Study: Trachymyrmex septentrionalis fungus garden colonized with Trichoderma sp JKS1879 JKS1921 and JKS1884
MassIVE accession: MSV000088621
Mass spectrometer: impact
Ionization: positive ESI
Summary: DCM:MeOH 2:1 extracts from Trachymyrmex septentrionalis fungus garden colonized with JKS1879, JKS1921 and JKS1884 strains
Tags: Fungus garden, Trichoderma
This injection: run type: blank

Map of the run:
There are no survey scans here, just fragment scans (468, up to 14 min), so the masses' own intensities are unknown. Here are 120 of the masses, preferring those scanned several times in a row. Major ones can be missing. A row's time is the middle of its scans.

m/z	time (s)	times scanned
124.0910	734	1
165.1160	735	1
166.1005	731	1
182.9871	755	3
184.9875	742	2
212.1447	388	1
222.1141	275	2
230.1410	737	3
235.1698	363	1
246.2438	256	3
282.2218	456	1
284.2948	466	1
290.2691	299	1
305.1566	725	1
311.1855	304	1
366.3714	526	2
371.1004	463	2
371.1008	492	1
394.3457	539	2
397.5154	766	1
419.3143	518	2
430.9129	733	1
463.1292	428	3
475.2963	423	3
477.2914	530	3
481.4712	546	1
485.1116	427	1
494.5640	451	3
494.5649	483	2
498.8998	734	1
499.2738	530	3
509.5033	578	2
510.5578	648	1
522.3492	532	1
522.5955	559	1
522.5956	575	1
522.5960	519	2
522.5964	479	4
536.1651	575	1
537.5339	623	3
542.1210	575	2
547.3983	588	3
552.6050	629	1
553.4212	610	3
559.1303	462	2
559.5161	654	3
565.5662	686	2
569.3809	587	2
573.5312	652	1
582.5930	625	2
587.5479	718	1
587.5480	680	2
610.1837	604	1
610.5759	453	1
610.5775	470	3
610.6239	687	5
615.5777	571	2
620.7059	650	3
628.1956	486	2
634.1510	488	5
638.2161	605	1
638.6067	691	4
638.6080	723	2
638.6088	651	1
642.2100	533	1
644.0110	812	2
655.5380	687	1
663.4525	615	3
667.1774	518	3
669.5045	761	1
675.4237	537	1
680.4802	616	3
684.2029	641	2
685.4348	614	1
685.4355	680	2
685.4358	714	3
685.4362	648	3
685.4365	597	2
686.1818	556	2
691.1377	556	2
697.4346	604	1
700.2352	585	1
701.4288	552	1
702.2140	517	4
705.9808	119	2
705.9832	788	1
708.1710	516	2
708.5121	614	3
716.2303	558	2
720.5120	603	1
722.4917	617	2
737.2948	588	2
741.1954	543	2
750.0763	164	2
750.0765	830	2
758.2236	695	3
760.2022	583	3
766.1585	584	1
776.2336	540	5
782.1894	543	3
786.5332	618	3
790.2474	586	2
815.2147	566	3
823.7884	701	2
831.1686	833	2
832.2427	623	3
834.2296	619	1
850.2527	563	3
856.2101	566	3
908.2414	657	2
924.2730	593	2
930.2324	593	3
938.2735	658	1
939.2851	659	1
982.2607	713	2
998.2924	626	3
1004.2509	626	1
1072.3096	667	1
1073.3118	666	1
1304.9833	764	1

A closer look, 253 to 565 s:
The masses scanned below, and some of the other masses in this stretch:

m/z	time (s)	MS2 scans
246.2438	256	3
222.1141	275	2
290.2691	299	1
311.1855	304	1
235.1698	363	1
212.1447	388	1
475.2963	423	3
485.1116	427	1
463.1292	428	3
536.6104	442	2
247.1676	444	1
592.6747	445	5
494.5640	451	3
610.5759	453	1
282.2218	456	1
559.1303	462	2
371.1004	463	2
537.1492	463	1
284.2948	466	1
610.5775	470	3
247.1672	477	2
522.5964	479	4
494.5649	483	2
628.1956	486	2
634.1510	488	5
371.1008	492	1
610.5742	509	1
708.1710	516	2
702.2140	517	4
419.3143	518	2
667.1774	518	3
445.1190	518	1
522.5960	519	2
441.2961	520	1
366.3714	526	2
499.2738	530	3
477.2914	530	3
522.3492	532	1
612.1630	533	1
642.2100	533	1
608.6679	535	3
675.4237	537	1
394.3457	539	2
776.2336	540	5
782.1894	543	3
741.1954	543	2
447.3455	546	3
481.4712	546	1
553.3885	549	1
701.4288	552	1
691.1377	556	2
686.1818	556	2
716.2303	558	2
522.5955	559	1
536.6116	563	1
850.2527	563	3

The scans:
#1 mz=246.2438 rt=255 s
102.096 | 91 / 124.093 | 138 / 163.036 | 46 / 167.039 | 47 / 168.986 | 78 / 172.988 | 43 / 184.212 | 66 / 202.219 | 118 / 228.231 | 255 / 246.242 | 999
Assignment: Ion formula C14H32NO2+; adduct and structure open. A better scan would help confirm this.

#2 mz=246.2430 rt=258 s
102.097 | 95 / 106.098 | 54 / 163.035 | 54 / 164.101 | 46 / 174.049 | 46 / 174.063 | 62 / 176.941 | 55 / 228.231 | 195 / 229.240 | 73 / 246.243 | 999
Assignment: Ion C14H32NO2+, likely [M+H]+ of C14H31NO2; structure open.

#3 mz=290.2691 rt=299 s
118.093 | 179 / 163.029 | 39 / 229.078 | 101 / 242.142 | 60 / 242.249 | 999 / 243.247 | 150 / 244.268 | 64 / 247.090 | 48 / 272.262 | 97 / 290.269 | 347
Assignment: Ion C16H36NO3+, likely [M+H]+ of C16H35NO3; structure open.
Fragment ions:
- 242.249 C15H32NO+ (CH4O2 lost)
- 272.262 C16H34NO2+ (H2O lost)
- 290.269 C16H36NO3+ (precursor)

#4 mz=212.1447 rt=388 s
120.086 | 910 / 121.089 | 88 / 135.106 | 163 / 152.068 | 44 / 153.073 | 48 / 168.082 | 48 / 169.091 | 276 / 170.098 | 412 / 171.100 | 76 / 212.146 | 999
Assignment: Losses from the precursor: C3H6 to 170.098. Fragments with one fitting formula: 170.098 C12H12N+.

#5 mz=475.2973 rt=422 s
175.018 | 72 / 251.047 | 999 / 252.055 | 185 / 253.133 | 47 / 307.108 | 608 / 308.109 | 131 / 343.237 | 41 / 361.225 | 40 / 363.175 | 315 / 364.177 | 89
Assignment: Ion C28H44O4P+, likely [M+H]+ of C28H43O4P; structure open.
Fragment ions:
- 251.047 C12H12O4P+
- 252.055 C12H13O4P+•
- 363.175 C20H28O4P+

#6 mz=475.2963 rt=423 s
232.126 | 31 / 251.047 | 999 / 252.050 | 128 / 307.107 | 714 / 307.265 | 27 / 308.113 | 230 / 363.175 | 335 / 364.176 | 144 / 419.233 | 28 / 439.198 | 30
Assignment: Tentatively bis(2,4-ditert-butylphenyl) hydrogen phosphate, CC(C)(C)c1ccc(OP(=O)(O)Oc2ccc(C(C)(C)C)cc2C(C)(C)C)c(C(C)(C)C)c1 (C28H43O4P, [M+H]+). Likely class: Organic phosphoric acids and derivatives. A better scan would help confirm this.
Fragment ions:
- 251.047 C12H12O4P+
- 363.175 C20H28O4P+
Chance of each structure for C28H43O4P [M+H]+:
- bis(2,4-ditert-butylphenyl) hydrogen phosphate, CC(C)(C)c1ccc(OP(=O)(O)Oc2ccc(C(C)(C)C)cc2C(C)(C)C)c(C(C)(C)C)c1, p=0.54
- other, p=0.46

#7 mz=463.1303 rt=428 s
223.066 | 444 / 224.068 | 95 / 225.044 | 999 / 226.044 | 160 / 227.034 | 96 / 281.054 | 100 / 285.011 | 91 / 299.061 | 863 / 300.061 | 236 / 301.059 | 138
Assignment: No confident match or formula.

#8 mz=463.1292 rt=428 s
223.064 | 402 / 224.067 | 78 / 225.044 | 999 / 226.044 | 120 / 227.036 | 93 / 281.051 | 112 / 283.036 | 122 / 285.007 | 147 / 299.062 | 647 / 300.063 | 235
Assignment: No confident match or formula.

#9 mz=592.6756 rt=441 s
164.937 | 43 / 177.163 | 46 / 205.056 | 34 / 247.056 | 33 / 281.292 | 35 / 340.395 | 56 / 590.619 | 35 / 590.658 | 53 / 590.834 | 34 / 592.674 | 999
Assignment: Best ion formula, uncertain: C41H86N+. A better scan would help confirm this.

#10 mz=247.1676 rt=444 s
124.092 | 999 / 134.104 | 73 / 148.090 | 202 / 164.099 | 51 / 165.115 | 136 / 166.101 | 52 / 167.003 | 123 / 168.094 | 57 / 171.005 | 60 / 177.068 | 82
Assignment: Best ion formula, uncertain: C12H19N6+. A better scan would help confirm this. Some main peaks are unassigned, so the spectrum may be mixed.

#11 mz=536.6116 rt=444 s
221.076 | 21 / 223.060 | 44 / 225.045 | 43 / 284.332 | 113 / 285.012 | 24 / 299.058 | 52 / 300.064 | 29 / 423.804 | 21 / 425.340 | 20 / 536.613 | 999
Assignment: Best ion formula, uncertain: C37H78N+.

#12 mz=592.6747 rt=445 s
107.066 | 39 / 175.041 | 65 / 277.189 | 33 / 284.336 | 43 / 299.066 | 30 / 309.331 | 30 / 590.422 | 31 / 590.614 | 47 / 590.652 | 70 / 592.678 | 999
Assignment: Best ion formula, uncertain: C41H86N+. A better scan would help confirm this.

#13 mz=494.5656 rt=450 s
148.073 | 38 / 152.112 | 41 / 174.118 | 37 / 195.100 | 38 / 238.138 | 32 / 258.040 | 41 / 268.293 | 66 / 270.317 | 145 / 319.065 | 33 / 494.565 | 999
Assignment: Best ion formula, uncertain: C34H72N+.

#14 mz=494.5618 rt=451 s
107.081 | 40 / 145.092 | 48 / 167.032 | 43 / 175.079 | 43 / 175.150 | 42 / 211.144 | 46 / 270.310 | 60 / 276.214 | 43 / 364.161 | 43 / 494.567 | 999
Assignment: Best ion formula, uncertain: C34H72N+. A better scan would help confirm this.

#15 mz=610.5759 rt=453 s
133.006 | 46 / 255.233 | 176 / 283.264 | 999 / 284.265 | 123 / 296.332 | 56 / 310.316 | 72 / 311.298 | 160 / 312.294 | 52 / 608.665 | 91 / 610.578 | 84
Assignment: Best ion formula, uncertain: C38H76NO4+.
Fragment ions:
- 255.233 C16H31O2+
- 283.264 C18H35O2+
- 296.332 C20H42N+
- 311.298 C20H39O2+
- 610.578 C38H76NO4+ (precursor)
Chance of each structure for C38H76NO4 [M]+:
- bis(2-hexadecanoyloxyethyl)-dimethylazanium, CCCCCCCCCCCCCCCC(=O)OCC[N+](C)(C)CCOC(=O)CCCCCCCCCCCCCCC, p=0.36
- other, p=0.64

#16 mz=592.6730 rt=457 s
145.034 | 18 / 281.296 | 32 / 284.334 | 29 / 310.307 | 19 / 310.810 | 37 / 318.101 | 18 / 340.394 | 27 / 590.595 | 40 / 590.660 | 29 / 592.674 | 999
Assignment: Ion formula C41H86N+; adduct and structure open. A better scan would help confirm this.

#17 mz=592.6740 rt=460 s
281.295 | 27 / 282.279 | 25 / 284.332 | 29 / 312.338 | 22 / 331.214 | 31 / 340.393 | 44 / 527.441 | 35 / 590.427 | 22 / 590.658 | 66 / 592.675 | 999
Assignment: Best ion formula, uncertain: C41H86N+.

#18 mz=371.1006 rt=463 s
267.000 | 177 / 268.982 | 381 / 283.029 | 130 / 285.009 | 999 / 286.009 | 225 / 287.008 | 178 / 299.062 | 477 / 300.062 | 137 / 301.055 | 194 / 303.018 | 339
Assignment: Likely siloxane background ion.

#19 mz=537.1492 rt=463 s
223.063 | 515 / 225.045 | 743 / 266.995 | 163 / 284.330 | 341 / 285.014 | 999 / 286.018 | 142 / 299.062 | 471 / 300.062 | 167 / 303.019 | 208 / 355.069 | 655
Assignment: Likely siloxane background ion.

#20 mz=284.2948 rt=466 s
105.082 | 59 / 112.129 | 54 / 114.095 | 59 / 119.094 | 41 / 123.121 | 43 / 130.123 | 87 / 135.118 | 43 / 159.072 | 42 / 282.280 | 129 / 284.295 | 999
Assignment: Best ion formula, uncertain: C18H38NO+.

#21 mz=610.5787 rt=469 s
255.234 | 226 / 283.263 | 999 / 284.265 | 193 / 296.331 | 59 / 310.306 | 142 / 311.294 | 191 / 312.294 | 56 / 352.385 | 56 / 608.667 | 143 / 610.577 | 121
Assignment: Best ion formula, uncertain: C38H76NO4+.
Fragment ions:
- 255.234 C16H31O2+
- 283.263 C18H35O2+
- 296.331 C20H42N+
- 311.294 C20H39O2+
- 312.294 C19H38NO2+
- 610.577 C38H76NO4+ (precursor)
Chance of each structure for C38H76NO4 [M]+:
- bis(2-hexadecanoyloxyethyl)-dimethylazanium, CCCCCCCCCCCCCCCC(=O)OCC[N+](C)(C)CCOC(=O)CCCCCCCCCCCCCCC, p=0.36
- other, p=0.64

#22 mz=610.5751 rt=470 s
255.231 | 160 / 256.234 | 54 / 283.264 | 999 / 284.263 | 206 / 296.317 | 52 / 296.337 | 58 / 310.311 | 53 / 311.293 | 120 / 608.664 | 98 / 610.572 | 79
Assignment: Formula candidates: C38H76NO4+, score 0.39.

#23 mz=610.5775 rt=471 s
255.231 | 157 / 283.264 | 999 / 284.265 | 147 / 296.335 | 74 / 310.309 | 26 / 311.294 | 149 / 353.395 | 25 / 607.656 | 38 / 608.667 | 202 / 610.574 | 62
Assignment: Best ion formula, uncertain: C38H76NO4+.
Fragment ions:
- 255.231 C16H31O2+
- 283.264 C18H35O2+
- 296.335 C20H42N+
- 311.294 C20H39O2+
- 610.574 C38H76NO4+ (precursor)
Chance of each structure for C38H76NO4 [M]+:
- bis(2-hexadecanoyloxyethyl)-dimethylazanium, CCCCCCCCCCCCCCCC(=O)OCC[N+](C)(C)CCOC(=O)CCCCCCCCCCCCCCC, p=0.36
- other, p=0.64

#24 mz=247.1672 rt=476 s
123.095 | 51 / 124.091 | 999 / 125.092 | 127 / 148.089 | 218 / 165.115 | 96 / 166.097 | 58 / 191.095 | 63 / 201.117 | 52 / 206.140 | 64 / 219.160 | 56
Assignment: Best ion formula, uncertain: C12H19N6+. The call may need more than this one scan. Some main peaks are unassigned, so the spectrum may be mixed.

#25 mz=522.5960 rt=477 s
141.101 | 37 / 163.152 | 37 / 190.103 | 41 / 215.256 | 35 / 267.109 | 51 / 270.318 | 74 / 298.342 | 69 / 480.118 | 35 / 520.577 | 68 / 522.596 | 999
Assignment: Best ion formula, uncertain: C36H76N+.

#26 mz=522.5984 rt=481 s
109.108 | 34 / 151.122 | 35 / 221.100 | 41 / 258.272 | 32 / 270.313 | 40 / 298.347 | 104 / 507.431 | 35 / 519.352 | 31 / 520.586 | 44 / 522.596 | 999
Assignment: Ion formula C36H76N+; adduct and structure open. A better scan would help confirm this.

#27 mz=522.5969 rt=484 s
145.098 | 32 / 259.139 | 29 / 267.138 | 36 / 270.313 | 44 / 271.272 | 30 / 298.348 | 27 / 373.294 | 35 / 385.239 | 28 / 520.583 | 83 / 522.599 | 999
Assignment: Best ion formula, uncertain: C36H76N+.

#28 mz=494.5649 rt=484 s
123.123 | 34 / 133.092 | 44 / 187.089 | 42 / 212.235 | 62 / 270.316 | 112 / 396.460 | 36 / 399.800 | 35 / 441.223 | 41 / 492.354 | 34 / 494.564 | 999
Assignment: Best ion formula, uncertain: C34H72N+.

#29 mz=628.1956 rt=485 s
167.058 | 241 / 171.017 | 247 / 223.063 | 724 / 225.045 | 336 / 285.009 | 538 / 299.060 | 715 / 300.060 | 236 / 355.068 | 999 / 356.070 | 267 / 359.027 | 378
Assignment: Likely siloxane background ion.

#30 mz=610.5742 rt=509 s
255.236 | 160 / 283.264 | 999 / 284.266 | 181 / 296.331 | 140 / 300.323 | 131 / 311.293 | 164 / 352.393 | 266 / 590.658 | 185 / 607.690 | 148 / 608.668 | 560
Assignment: Best ion formula, uncertain: C38H76NO4+.

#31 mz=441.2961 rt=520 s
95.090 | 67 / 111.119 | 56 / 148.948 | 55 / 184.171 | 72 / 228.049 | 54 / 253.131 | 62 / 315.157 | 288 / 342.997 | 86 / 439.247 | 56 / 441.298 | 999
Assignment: Best ion formula, uncertain: C26H42NaO4+.

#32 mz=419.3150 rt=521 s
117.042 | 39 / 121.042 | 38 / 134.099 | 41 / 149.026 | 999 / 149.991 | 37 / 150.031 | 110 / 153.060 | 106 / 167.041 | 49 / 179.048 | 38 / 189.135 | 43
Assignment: Best ion formula, uncertain: C26H43O4+. Some main peaks are unassigned, so the spectrum may be mixed.

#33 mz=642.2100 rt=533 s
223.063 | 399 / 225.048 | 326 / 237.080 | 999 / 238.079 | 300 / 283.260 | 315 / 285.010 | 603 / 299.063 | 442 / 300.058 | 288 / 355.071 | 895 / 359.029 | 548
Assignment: Likely siloxane background ion.

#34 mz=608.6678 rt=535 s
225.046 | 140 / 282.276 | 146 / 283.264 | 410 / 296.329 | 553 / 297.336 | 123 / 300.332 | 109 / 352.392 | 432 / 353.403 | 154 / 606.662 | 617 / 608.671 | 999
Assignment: Best ion formula, uncertain: C41H86NO+.

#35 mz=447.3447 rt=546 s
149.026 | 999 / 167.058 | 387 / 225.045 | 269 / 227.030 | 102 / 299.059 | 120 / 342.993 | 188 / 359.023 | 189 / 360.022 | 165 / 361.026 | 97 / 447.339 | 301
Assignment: Best ion formula, uncertain: C28H47O4+. Some main peaks are unassigned, so the spectrum may be mixed.

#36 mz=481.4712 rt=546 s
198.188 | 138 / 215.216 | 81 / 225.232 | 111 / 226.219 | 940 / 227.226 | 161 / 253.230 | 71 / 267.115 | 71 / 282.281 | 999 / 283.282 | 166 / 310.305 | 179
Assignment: Formula candidates: C30H61N2O2+, score 0.52. The first would be C30H60N2O2 as [M+H]+. Assuming C30H61N2O2+: peaks explained: 282.281 C18H36NO+, 253.230 C15H29N2O+, 226.219 C14H28NO+.

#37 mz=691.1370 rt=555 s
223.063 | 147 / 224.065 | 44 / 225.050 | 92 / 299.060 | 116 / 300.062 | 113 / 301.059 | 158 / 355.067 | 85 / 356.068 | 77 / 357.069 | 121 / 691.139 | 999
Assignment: Unknown.

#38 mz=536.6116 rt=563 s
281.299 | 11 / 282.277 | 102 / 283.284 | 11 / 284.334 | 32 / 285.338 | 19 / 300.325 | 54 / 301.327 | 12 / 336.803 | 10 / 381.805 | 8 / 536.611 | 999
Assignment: Likely siloxane background ion. A better scan would help confirm this.

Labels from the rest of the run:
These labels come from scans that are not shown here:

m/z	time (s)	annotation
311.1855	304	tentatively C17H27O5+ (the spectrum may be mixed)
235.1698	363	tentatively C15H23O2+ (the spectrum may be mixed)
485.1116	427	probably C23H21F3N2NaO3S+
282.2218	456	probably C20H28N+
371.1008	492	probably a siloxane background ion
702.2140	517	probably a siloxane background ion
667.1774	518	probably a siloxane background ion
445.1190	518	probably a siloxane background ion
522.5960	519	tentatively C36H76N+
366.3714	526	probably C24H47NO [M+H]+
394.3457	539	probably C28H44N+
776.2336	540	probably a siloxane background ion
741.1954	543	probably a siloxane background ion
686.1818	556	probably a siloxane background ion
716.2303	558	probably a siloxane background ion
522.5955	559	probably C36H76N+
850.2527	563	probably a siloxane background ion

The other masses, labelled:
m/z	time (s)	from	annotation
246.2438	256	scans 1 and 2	probably C14H31NO2 [M+H]+
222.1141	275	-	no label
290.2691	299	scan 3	probably C16H35NO3 [M+H]+
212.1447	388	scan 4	no label
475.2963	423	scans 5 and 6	tentatively bis(2,4-ditert-butylphenyl) hydrogen phosphate, C28H43O4P [M+H]+, usually a lab contaminant
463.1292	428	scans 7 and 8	no label
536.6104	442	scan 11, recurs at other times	tentatively C37H78N+ (perhaps background, or a peak's tail)
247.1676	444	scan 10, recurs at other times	tentatively C12H19N6+ (the spectrum may be mixed) (perhaps background, or a peak's tail)
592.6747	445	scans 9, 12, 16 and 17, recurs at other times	tentatively C41H86N+ (perhaps background, or a peak's tail)
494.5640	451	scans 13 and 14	tentatively C34H72N+
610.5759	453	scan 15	tentatively C38H76NO4+
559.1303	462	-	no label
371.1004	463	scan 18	probably a siloxane background ion
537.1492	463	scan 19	probably a siloxane background ion
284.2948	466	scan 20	tentatively C18H38NO+
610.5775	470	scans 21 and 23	tentatively C38H76NO4+
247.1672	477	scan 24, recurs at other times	tentatively C12H19N6+ (the spectrum may be mixed) (perhaps background, or a peak's tail)
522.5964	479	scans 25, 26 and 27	tentatively C36H76N+
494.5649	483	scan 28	tentatively C34H72N+
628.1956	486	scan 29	probably a siloxane background ion
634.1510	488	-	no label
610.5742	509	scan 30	tentatively C38H76NO4+
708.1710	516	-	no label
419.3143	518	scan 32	tentatively C26H43O4+ (the spectrum may be mixed)
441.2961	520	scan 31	tentatively C26H42NaO4+
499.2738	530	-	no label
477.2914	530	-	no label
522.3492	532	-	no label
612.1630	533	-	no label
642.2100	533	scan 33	probably a siloxane background ion
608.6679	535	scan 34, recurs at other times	tentatively C41H86NO+ (perhaps background, or a peak's tail)
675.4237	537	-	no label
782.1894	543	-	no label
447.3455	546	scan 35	tentatively C28H47O4+ (the spectrum may be mixed)
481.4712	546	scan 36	no label
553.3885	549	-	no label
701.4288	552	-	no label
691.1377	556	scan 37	no label
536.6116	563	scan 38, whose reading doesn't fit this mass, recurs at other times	no label (perhaps background, or a peak's tail)